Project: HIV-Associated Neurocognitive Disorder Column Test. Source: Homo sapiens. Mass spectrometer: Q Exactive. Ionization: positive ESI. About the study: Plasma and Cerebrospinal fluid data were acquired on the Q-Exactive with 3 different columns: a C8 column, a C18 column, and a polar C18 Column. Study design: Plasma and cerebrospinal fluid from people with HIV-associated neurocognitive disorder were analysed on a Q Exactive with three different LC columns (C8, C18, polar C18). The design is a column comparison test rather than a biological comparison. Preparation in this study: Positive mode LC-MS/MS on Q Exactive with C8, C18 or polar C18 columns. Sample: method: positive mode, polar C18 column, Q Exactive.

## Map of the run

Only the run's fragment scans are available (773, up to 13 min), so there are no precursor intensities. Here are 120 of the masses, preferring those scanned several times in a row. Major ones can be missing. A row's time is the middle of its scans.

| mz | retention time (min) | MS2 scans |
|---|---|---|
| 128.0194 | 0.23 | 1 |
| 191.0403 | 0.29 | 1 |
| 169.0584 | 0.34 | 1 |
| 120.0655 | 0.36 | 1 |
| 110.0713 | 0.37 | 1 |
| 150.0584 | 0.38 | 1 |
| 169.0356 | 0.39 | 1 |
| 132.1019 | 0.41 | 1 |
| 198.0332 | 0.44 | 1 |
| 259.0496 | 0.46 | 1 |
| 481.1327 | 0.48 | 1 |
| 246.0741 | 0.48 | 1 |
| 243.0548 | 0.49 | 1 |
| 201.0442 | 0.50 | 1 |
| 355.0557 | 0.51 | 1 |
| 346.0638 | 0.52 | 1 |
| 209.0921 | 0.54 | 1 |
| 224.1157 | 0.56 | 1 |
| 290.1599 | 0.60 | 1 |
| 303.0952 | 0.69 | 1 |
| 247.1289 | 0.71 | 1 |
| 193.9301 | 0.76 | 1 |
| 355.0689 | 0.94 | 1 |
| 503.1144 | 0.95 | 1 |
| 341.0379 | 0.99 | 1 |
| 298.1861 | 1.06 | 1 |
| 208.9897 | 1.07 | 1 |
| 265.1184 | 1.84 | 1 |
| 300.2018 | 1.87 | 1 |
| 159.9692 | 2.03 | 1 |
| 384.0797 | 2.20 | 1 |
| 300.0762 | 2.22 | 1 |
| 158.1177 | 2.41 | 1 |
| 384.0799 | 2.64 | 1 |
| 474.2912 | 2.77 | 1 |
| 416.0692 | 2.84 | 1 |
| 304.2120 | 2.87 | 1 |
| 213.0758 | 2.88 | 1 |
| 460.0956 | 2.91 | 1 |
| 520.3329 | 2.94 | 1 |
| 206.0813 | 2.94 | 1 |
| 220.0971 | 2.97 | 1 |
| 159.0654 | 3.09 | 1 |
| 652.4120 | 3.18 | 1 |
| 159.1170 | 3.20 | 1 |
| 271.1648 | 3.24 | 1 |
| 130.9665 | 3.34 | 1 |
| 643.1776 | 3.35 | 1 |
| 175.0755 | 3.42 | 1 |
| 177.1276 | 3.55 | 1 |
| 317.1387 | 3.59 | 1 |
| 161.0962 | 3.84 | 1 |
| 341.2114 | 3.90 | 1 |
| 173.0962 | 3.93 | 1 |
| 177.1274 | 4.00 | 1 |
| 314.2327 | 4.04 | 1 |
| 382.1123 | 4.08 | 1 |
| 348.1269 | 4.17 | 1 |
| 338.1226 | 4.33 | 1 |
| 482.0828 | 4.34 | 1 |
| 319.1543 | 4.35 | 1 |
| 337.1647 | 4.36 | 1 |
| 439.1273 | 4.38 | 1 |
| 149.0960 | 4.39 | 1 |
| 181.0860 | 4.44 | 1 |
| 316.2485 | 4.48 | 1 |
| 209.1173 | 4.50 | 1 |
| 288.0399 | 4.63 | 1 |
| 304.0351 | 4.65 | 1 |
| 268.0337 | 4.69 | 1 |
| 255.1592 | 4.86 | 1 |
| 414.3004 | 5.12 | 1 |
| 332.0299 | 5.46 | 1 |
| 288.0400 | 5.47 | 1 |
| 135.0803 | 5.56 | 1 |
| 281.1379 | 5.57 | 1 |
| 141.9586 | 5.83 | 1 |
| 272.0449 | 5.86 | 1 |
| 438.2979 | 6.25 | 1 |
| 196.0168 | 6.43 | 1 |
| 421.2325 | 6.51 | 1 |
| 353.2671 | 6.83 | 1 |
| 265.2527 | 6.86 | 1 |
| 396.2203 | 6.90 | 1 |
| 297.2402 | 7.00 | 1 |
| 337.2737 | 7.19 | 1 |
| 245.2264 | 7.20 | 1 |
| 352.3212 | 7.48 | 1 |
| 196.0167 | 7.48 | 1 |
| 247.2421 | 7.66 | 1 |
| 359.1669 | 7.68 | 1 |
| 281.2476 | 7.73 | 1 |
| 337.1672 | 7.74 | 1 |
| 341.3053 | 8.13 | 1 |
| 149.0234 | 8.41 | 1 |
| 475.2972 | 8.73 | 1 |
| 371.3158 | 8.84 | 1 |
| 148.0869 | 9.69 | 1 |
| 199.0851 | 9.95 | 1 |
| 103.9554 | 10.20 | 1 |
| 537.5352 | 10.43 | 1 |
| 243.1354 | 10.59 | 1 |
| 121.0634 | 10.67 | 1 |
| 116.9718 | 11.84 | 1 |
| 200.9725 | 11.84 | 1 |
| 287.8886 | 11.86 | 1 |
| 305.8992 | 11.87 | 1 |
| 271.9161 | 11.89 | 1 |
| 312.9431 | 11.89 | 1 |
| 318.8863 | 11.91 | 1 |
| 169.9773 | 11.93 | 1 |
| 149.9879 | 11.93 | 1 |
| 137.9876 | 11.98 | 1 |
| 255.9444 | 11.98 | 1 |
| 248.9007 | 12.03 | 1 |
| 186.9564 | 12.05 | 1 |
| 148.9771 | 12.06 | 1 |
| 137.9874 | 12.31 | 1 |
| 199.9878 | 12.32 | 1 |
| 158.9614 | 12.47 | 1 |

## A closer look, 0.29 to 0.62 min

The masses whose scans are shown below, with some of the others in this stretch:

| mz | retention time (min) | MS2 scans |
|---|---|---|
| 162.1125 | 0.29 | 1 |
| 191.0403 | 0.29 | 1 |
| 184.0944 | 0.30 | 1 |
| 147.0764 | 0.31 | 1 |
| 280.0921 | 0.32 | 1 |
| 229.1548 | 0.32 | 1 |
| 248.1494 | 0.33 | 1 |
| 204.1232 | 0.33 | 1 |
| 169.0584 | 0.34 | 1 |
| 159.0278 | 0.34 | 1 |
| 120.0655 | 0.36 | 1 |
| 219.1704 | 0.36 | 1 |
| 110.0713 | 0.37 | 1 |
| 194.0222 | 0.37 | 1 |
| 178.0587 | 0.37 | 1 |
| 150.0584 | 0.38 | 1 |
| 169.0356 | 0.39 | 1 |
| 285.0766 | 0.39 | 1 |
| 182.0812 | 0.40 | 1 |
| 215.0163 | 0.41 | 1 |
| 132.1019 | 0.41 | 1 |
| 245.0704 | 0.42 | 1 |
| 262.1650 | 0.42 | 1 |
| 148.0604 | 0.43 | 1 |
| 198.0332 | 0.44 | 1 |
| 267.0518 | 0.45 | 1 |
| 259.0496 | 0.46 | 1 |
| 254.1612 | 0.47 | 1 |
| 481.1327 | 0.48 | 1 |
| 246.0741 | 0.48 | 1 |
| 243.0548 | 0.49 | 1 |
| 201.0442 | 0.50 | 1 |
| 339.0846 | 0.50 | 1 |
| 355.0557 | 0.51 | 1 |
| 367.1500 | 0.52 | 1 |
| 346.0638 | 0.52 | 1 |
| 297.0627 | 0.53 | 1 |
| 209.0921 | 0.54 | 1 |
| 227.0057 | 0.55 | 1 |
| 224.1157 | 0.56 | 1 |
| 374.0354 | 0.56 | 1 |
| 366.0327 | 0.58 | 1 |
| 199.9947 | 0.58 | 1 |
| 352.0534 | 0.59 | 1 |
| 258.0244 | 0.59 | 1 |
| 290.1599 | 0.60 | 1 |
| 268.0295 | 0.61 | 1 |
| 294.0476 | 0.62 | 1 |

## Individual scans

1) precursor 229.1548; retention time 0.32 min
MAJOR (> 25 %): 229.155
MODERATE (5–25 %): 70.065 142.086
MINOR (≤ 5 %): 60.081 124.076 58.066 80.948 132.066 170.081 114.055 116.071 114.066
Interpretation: [M]+ of C11H21N2O3, probably Tmap, CC(C(=O)N1CCCC1C(=O)[O-])[N+](C)(C)C. Class: Carboxylic acids and derivatives.
Peaks:
58.066 = C3H8N+
60.081 = C3H10N+ protonated trimethylamine
70.065 = C4H8N+ pyrrolinium (proline/pyrrolidine immonium)
114.055 = C5H8NO2+
116.071 = C5H10NO2+
124.076 = C7H10NO+
132.066 = C5H10NO3+ loss of C6H11N
142.086 = C7H12NO2+ loss of C4H9NO
170.081 = C8H12NO3+ loss of C3H9N
229.155 = precursor
Ranked candidates for C11H20N2O3 [M]+:
Tmap, CC(C(=O)N1CCCC1C(=O)[O-])[N+](C)(C)C (70%)
not listed (30%)

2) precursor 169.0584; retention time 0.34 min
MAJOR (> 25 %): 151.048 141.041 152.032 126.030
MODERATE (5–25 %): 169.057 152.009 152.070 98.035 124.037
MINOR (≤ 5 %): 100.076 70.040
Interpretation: [M+Na]+ of C5H10N2O3, probably Glutamine, NC(=O)CCC(N)C(=O)O. Class: Carboxylic acids and derivatives.
Peaks:
100.076 = C5H10NO+ loss of NNaO2
124.037 = C4H7NNaO2+ loss of CH3NO
151.048 = C5H8N2NaO2+ loss of H2O
152.032 = C5H7NNaO3+ loss of NH3
169.057 = precursor
Ranked candidates for C5H10N2O3 [M+Na]+:
Glutamine, NC(=O)CCC(N)C(=O)O (84%)
not listed (16%)

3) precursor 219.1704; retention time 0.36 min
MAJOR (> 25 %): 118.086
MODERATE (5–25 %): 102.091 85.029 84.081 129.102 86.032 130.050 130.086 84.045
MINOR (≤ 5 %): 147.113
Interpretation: Tentative composition C10H23N2O3+. The call may need more than this one scan.
Peaks:
84.045 = C4H6NO+
84.081 = C5H10N+
85.029 = C4H5O2+
102.091 = C5H12NO+
118.086 = C5H12NO2+
129.102 = C6H13N2O+ loss of C4H10O2
130.086 = C6H12NO2+ loss of C4H11NO
147.113 = C6H15N2O2+ loss of C4H8O
Ranked candidates for C10H22N2O3 [M+H]+:
CCC(O)CNCCCCC(N)C(=O)O (in silico) (4%)
6-amino-2-(4-hydroxybutylamino)hexanoic acid, NCCCCC(NCCCCO)C(=O)O (3%)
6-amino-2-(2-hydroxybutylamino)hexanoic acid, CCC(O)CNC(CCCCN)C(=O)O (3%)
not listed (90%)

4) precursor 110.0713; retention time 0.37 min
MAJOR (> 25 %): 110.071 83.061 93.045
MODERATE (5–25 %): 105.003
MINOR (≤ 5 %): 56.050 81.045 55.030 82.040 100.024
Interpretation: Ion C5H8N3+, likely [M+H]+ of C5H7N3; structure open.
Peaks:
55.030 = C2H3N2+ loss of C3H5N
56.050 = C3H6N+ loss of C2H2N2
81.045 = C4H5N2+ loss of CH3N
82.040 = C3H4N3+ loss of C2H4
83.061 = C4H7N2+ loss of HCN
93.045 = C5H5N2+ loss of NH3
110.071 = precursor
Ranked candidates for C5H7N3 [M+H]+:
2-(1H-imidazol-5-yl)ethenamine, NC=Cc1cnc[nH]1 (7%)
3,4-diaminopyridine, N=c1cc[nH]cc1N (4%)
not listed (89%)

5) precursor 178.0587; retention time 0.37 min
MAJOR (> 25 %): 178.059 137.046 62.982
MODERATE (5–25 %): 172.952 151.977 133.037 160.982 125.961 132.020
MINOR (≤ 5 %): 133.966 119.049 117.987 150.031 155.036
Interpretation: Tentative composition C6H9N3NaO2+. This ion alone may not settle the call.

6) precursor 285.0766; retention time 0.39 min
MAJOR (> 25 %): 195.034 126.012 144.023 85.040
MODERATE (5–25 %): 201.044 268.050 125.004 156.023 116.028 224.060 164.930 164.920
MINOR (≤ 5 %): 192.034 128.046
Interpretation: Tentative composition C9H13N6O3S+.
Peaks:
85.040 = C3H5N2O+
116.028 = C3H6N3S+
125.004 = C4H3N3S+•
126.012 = C4H4N3S+
128.046 = C4H6N3O2+
144.023 = C4H6N3OS+
156.023 = C5H6N3OS+
192.034 = C7H6N5S+ loss of C2H7NO3
195.034 = C7H7N4OS+ loss of C2H6N2O2
201.044 = C6H9N4O2S+ loss of C3H4N2O
224.060 = C8H10N5OS+ loss of CH3NO2
268.050 = C9H10N5O3S+ loss of NH3

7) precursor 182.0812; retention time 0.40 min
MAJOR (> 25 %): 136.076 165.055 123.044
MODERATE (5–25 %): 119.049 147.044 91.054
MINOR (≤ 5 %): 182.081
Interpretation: Level 2: Tyrosine | C9H11NO3 | [M+H]+ | NC(Cc1ccc(O)cc1)C(=O)O. Compound class: Organic acids and derivatives > Carboxylic acids and derivatives.
Peaks:
91.054 = C7H7+ loss of C2H5NO3
119.049 = C8H7O+ loss of CH5NO2
123.044 = C7H7O2+ loss of C2H5NO
136.076 = C8H10NO+ loss of CH2O2
147.044 = C9H7O2+ loss of H2O + NH3
165.055 = C9H9O3+ loss of NH3
182.081 = precursor

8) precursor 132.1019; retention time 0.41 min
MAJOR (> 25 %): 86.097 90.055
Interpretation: Tentatively Leucine, CC(C)CC(N)C(=O)O or a related isomer (C6H13NO2, [M+H]+). Class: Carboxylic acids and derivatives.
Peaks:
86.097 = C5H12N+ loss of CH2O2
90.055 = C3H8NO2+ loss of C3H6

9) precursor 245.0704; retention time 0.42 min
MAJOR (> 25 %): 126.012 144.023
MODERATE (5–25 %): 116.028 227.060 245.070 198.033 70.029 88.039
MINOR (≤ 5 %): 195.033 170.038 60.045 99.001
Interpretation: [M+H]+ of C8H12N4O3S; best candidate, uncertain: CON=C(C(=O)NCCO)c1csc(N)n1.
Peaks:
70.029 = C3H4NO+
88.039 = C3H6NO2+
116.028 = C3H6N3S+
126.012 = C4H4N3S+
144.023 = C4H6N3OS+
195.033 = C7H7N4OS+
198.033 = C7H8N3O2S+ loss of CH5NO
227.060 = C8H11N4O2S+ loss of H2O
245.070 = precursor
Ranked candidates for C8H12N4O3S [M+H]+:
CON=C(C(=O)NCCO)c1csc(N)n1 (51%)
not listed (49%)

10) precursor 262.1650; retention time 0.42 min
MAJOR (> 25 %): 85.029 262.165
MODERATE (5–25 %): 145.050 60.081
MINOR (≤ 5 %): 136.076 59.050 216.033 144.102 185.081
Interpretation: Lipid: CAR 5:0;O (C12H23NO5, [M+H]+). Only the carbons, unsaturation and extra oxygens of the chain are known.
Peaks:
60.081 = C3H10N+
85.029 = C4H5O2+
136.076 = C8H10NO+
145.050 = C6H9O4+
262.165 = precursor

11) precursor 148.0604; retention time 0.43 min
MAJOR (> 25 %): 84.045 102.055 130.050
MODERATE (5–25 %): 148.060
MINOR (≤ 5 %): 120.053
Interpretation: Level 2: glutamic acid | C5H9NO4 | [M+H]+ | NC(CCC(=O)O)C(=O)O. (Organic acids and derivatives / Carboxylic acids and derivatives).
Peaks:
84.045 = C4H6NO+ loss of CH2O2 + H2O
102.055 = C4H8NO2+ loss of CH2O2
130.050 = C5H8NO3+ loss of H2O
148.060 = precursor

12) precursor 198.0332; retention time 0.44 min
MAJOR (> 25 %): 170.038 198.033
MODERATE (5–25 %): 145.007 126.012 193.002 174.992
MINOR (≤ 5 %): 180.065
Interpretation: The ion is C7H8N3O2S+. Class: Carboxylic acids and derivatives.
Peaks:
126.012 = C4H4N3S+ loss of C3H4O2
145.007 = C4H5N2O2S+ loss of C3H3N
170.038 = C6H8N3OS+ loss of CO
198.033 = precursor

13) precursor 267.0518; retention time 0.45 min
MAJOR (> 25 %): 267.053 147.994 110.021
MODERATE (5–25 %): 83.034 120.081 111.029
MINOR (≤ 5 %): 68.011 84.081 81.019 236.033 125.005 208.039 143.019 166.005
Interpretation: Appears at about the same time as scan 9, and together they fit one molecule, C8H12N4O3S, as [M+H]+ there and [M+Na]+ here. That would make the ion C8H12N4NaO3S+.
Peaks:
68.011 = CH3NNaO+
84.081 = C5H10N+
110.021 = C3H5NNaO2+
147.994 = C4H3N3NaS+
267.053 = precursor

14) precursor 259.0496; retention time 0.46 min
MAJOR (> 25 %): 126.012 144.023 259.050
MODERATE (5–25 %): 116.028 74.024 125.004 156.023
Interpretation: Ion C8H11N4O4S+, likely [M+H]+ of C8H10N4O4S; structure open.
Peaks:
74.024 = C2H4NO2+
116.028 = C3H6N3S+
126.012 = C4H4N3S+
144.023 = C4H6N3OS+
156.023 = C5H6N3OS+
259.050 = precursor
Ranked candidates for C8H10N4O4S [M+H]+:
CON=C(C(=O)NCC(=O)O)c1csc(N)n1 (in silico) (20%)
Nc1nc(C(C=O)=NOCC(N)C(=O)O)cs1 (4%)
not listed (76%)

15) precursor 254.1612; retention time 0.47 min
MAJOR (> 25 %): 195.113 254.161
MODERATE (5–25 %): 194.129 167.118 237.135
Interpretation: Tentatively Verpacamide A, NC(N)=NCCCC1NC(=O)C2CCCN2C1=O or a related isomer (C11H19N5O2, [M+H]+). Class: Carboxylic acids and derivatives.
Peaks:
167.118 = C9H15N2O+ loss of C2H5N3O
194.129 = C10H16N3O+ loss of CH4N2O
195.113 = C10H15N2O2+ loss of CH5N3
237.135 = C11H17N4O2+ loss of NH3
254.161 = precursor

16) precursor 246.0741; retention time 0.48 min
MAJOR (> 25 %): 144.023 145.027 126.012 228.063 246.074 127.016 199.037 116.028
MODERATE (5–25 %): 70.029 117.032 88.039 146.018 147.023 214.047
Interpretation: Tentative composition C8H13N4O3S+. What was isolated is the M+1 isotope of that ion.

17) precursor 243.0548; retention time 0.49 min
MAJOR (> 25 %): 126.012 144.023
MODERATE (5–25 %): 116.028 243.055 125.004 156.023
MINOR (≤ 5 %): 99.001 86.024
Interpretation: [M+H]+ of C8H10N4O3S; best candidate, uncertain: CON=C(C(=O)NCC=O)c1csc(N)n1. Class: Azoles.
Peaks:
86.024 = C3H4NO2+
99.001 = C3H3N2S+
116.028 = C3H6N3S+
126.012 = C4H4N3S+
144.023 = C4H6N3OS+ loss of C4H5NO2
156.023 = C5H6N3OS+ loss of C3H5NO2
243.055 = precursor
Ranked candidates for C8H10N4O3S [M+H]+:
CON=C(C(=O)NCC=O)c1csc(N)n1 (62%)
not listed (38%)

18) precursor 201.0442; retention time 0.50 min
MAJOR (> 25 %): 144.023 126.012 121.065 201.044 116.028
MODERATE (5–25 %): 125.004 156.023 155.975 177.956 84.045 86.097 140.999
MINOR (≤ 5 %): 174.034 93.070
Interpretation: Ion C6H9N4O2S+, likely [M+H]+ of C6H8N4O2S; structure open.
Peaks:
84.045 = C4H6NO+
116.028 = C3H6N3S+ loss of C3H3NO2
125.004 = C4H3N3S+•
126.012 = C4H4N3S+ loss of C2H5NO2
144.023 = C4H6N3OS+ loss of C2H3NO
156.023 = C5H6N3OS+ loss of CH3NO
174.034 = C5H8N3O2S+ loss of HCN
201.044 = precursor
Ranked candidates for C6H8N4O2S [M+H]+:
2-(2-amino-1,3-thiazol-4-yl)-2-methoxyiminoacetamide, CON=C(C(N)=O)c1csc(N)n1 (51%)
not listed (49%)

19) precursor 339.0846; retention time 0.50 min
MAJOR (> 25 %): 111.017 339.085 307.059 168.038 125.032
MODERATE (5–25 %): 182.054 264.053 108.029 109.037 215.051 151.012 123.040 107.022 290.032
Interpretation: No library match. No formula scored well. Losses from the precursor: CH4O to 307.059, C2H5NO2 to 264.053.

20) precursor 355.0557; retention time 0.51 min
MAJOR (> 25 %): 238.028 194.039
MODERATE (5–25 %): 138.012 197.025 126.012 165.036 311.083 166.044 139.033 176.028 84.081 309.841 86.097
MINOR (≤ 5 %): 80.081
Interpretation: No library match. No formula scored well. Low-mass fragments fit 86.097 C5H12N+, 84.081 C5H10N+.

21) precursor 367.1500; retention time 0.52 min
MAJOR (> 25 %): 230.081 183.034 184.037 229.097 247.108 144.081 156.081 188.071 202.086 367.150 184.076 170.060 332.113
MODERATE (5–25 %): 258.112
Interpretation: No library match. No formula scored well. Losses from the precursor: H2O + NH3 to 332.113. Low-mass fragments fit 156.081 C11H10N+, 144.081 C10H10N+.

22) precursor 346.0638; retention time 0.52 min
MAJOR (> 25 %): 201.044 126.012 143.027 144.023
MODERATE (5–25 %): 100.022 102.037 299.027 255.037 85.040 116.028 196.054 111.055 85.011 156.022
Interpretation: Ion C11H16N5O4S2+, likely [M+H]+ of C11H15N5O4S2; structure open. Class: Carboxylic acids and derivatives.
Peaks:
85.011 = C4H5S+
85.040 = C3H5N2O+
100.022 = C4H6NS+
102.037 = C4H8NS+
111.055 = C5H7N2O+
116.028 = C3H6N3S+
126.012 = C4H4N3S+
143.027 = C5H7N2OS+
144.023 = C4H6N3OS+
156.022 = C5H6N3OS+
196.054 = C8H10N3OS+
201.044 = C6H9N4O2S+
255.037 = C9H11N4OS2+ loss of C2H5NO3
299.027 = C10H11N4O3S2+ loss of CH5NO
Ranked candidates for C11H15N5O4S2 [M+H]+:
CON=C(C(=O)NCC1NC(C(=O)O)CS1)c1csc(N)n1 (in silico) (18%)
not listed (82%)

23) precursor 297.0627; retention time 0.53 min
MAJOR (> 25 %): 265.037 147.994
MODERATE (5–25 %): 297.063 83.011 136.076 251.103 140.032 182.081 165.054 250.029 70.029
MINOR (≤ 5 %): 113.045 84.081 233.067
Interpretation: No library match. No formula scored well. Losses from the precursor: CH4O to 265.037. Low-mass fragments fit 136.076 C8H10NO+, 70.029 C3H4NO+.

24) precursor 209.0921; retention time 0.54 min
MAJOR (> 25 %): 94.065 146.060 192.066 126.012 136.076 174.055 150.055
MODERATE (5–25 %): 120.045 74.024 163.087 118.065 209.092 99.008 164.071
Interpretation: Kynurenine, C10H12N2O3, [M+H]+, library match (level 2). SMILES Nc1ccccc1C(=O)CC(N)C(=O)O. (Organic oxygen compounds > Organooxygen compounds).
Peaks:
74.024 = C2H4NO2+
94.065 = C6H8N+
99.008 = C4H3O3+
118.065 = C8H8N+ loss of C2H5NO3
120.045 = C7H6NO+ loss of C3H7NO2
136.076 = C8H10NO+ loss of C2H3NO2
146.060 = C9H8NO+ loss of CH5NO2
150.055 = C8H8NO2+ loss of C2H5NO
163.087 = C9H11N2O+ loss of CH2O2
164.071 = C9H10NO2+ loss of CH3NO
174.055 = C10H8NO2+ loss of H2O + NH3
192.066 = C10H10NO3+ loss of NH3
209.092 = precursor

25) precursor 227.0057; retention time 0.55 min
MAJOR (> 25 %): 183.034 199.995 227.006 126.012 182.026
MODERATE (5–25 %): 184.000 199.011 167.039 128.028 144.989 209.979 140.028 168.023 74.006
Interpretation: The ion is C7H7N4OS2+.
Peaks:
74.006 = C2H4NS+
126.012 = C4H4N3S+
128.028 = C4H6N3S+ loss of C3HNOS
140.028 = C5H6N3S+ loss of C2HNOS
144.989 = C4H5N2S2+ loss of C3H2N2O
167.039 = C6H7N4S+ loss of COS
168.023 = C6H6N3OS+ loss of CHNS
182.026 = C6H6N4OS+•
183.034 = C6H7N4OS+ loss of CS
184.000 = C6H6N3S2+ loss of HNCO
199.011 = C6H7N4S2+ loss of CO
199.995 = C6H6N3OS2+ loss of HCN
209.979 = C7H4N3OS2+ loss of NH3
227.006 = precursor

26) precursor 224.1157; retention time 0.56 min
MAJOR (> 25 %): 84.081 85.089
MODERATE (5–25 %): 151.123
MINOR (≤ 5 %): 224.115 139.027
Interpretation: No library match. No formula scored well. Low-mass fragments fit 151.123 C9H15N2+, 84.081 C5H10N+. Possible markers: 84.081 (lysine or pipecolate immonium).

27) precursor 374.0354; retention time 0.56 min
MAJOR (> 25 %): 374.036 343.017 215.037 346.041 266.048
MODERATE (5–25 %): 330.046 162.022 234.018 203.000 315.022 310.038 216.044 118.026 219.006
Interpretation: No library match. No formula scored well. Losses from the precursor: CO to 346.041, CO2 to 330.046.

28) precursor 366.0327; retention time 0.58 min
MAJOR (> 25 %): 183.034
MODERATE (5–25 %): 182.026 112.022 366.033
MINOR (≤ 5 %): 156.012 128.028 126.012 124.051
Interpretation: Ion C13H12N5O4S2+, likely [M+H]+ of C13H11N5O4S2; structure open. Class: Lactams.
Peaks:
112.022 = C5H6NS+
128.028 = C4H6N3S+
156.012 = C6H6NO2S+
182.026 = C6H6N4OS+•
183.034 = C6H7N4OS+
366.033 = precursor

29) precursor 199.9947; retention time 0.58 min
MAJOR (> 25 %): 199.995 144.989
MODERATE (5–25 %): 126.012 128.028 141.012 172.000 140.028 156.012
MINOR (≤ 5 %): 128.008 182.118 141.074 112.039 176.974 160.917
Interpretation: Tentative composition C6H6N3OS2+. Possibly formed in the source.
Peaks:
126.012 = C4H4N3S+ loss of C2H2OS
128.028 = C4H6N3S+ loss of C2OS
140.028 = C5H6N3S+ loss of COS
141.012 = C5H5N2OS+ loss of CHNS
144.989 = C4H5N2S2+ loss of C2HNO
172.000 = C5H6N3S2+ loss of CO
199.995 = precursor

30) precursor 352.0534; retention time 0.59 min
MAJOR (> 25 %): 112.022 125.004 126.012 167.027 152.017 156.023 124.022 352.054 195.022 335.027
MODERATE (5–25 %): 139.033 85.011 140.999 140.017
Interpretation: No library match. No formula scored well. Losses from the precursor: NH3 to 335.027.

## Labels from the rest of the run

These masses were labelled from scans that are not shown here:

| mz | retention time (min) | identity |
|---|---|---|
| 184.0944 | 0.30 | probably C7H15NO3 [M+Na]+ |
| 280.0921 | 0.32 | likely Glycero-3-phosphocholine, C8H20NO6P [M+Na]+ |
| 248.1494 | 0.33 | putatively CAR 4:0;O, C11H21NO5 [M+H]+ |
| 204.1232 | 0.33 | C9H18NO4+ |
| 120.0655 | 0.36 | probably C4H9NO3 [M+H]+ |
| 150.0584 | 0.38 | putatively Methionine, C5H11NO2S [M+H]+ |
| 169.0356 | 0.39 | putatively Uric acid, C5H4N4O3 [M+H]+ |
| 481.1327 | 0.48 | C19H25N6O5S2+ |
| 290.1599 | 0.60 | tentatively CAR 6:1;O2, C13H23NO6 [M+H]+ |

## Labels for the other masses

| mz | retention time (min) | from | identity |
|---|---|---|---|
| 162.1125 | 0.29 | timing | probably [M+H]+ of the molecule that gives 184.0944 (C7H15NO3) |
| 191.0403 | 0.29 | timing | probably [M+2Na-H]+ of the molecule that gives 169.0584 (likely Glutamine) |
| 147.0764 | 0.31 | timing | probably [M+H]+ of the molecule that gives 169.0584 (likely Glutamine) |
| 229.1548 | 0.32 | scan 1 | likely Tmap, C11H21N2O3 [M]+ |
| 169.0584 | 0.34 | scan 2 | likely Glutamine, C5H10N2O3 [M+Na]+ |
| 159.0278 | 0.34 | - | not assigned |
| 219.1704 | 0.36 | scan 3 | tentatively C10H23N2O3+ |
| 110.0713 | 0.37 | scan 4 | probably C5H7N3 [M+H]+ |
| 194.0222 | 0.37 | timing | probably [M+2Na-H]+ of the molecule that gives 150.0584 (putatively Methionine) |
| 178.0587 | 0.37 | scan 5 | tentatively C6H9N3NaO2+ |
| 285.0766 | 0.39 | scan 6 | tentatively C9H13N6O3S+ |
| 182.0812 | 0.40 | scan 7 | putatively Tyrosine, C9H11NO3 [M+H]+ |
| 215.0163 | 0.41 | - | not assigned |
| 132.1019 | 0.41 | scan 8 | tentatively Leucine or an isomer, C6H13NO2 [M+H]+ |
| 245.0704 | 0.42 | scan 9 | tentatively CON=C(C(=O)NCCO)c1csc(N)n1, C8H12N4O3S [M+H]+ |
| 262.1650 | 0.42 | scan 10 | CAR 5:0;O, C12H23NO5 [M+H]+ |
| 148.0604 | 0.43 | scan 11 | putatively glutamic acid, C5H9NO4 [M+H]+ |
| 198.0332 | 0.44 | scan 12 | C7H8N3O2S+ |
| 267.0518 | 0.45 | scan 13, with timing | probably [M+Na]+ of the molecule that gives 245.0704 (tentatively CON=C(C(=O)NCCO)c1csc(N)n1) |
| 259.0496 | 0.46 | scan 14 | probably C8H10N4O4S [M+H]+ |
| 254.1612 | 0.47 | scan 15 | tentatively Verpacamide A or an isomer, C11H19N5O2 [M+H]+ |
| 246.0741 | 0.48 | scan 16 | perhaps an isotope peak of C8H13N4O3S+ |
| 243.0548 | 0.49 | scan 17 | tentatively CON=C(C(=O)NCC=O)c1csc(N)n1, C8H10N4O3S [M+H]+ |
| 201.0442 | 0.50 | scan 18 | probably C6H8N4O2S [M+H]+ |
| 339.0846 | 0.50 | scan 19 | not assigned |
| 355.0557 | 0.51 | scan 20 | not assigned |
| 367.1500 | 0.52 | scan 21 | not assigned |
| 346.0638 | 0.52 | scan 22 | probably C11H15N5O4S2 [M+H]+ |
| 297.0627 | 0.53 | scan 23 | not assigned |
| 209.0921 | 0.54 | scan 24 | putatively Kynurenine, C10H12N2O3 [M+H]+ |
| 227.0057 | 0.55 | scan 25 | C7H7N4OS2+ |
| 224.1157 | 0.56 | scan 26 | not assigned |
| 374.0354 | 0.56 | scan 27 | not assigned |
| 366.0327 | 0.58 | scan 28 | probably C13H11N5O4S2 [M+H]+ |
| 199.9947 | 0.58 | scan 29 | tentatively C6H6N3OS2+ |
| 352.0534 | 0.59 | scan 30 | not assigned |
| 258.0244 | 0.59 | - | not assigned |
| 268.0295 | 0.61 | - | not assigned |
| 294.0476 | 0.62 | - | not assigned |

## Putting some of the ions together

- At 0.30 min, 2 masses probably come from one molecule, C7H15NO3: 184.0944 [M+Na]+ and 162.1125 [M+H]+.
- At 0.34 min, 3 masses probably come from one molecule, likely Glutamine (C5H10N2O3): 169.0584 [M+Na]+, 147.0764 [M+H]+ and 191.0403 [M+2Na-H]+.
- At 0.38 min, 2 masses probably come from one molecule, putatively Methionine (C5H11NO2S): 150.0584 [M+H]+ and 194.0222 [M+2Na-H]+.
- At 0.42 min, 2 masses probably come from one molecule, tentatively CON=C(C(=O)NCCO)c1csc(N)n1 (C8H12N4O3S): 245.0704 [M+H]+ and 267.0518 [M+Na]+.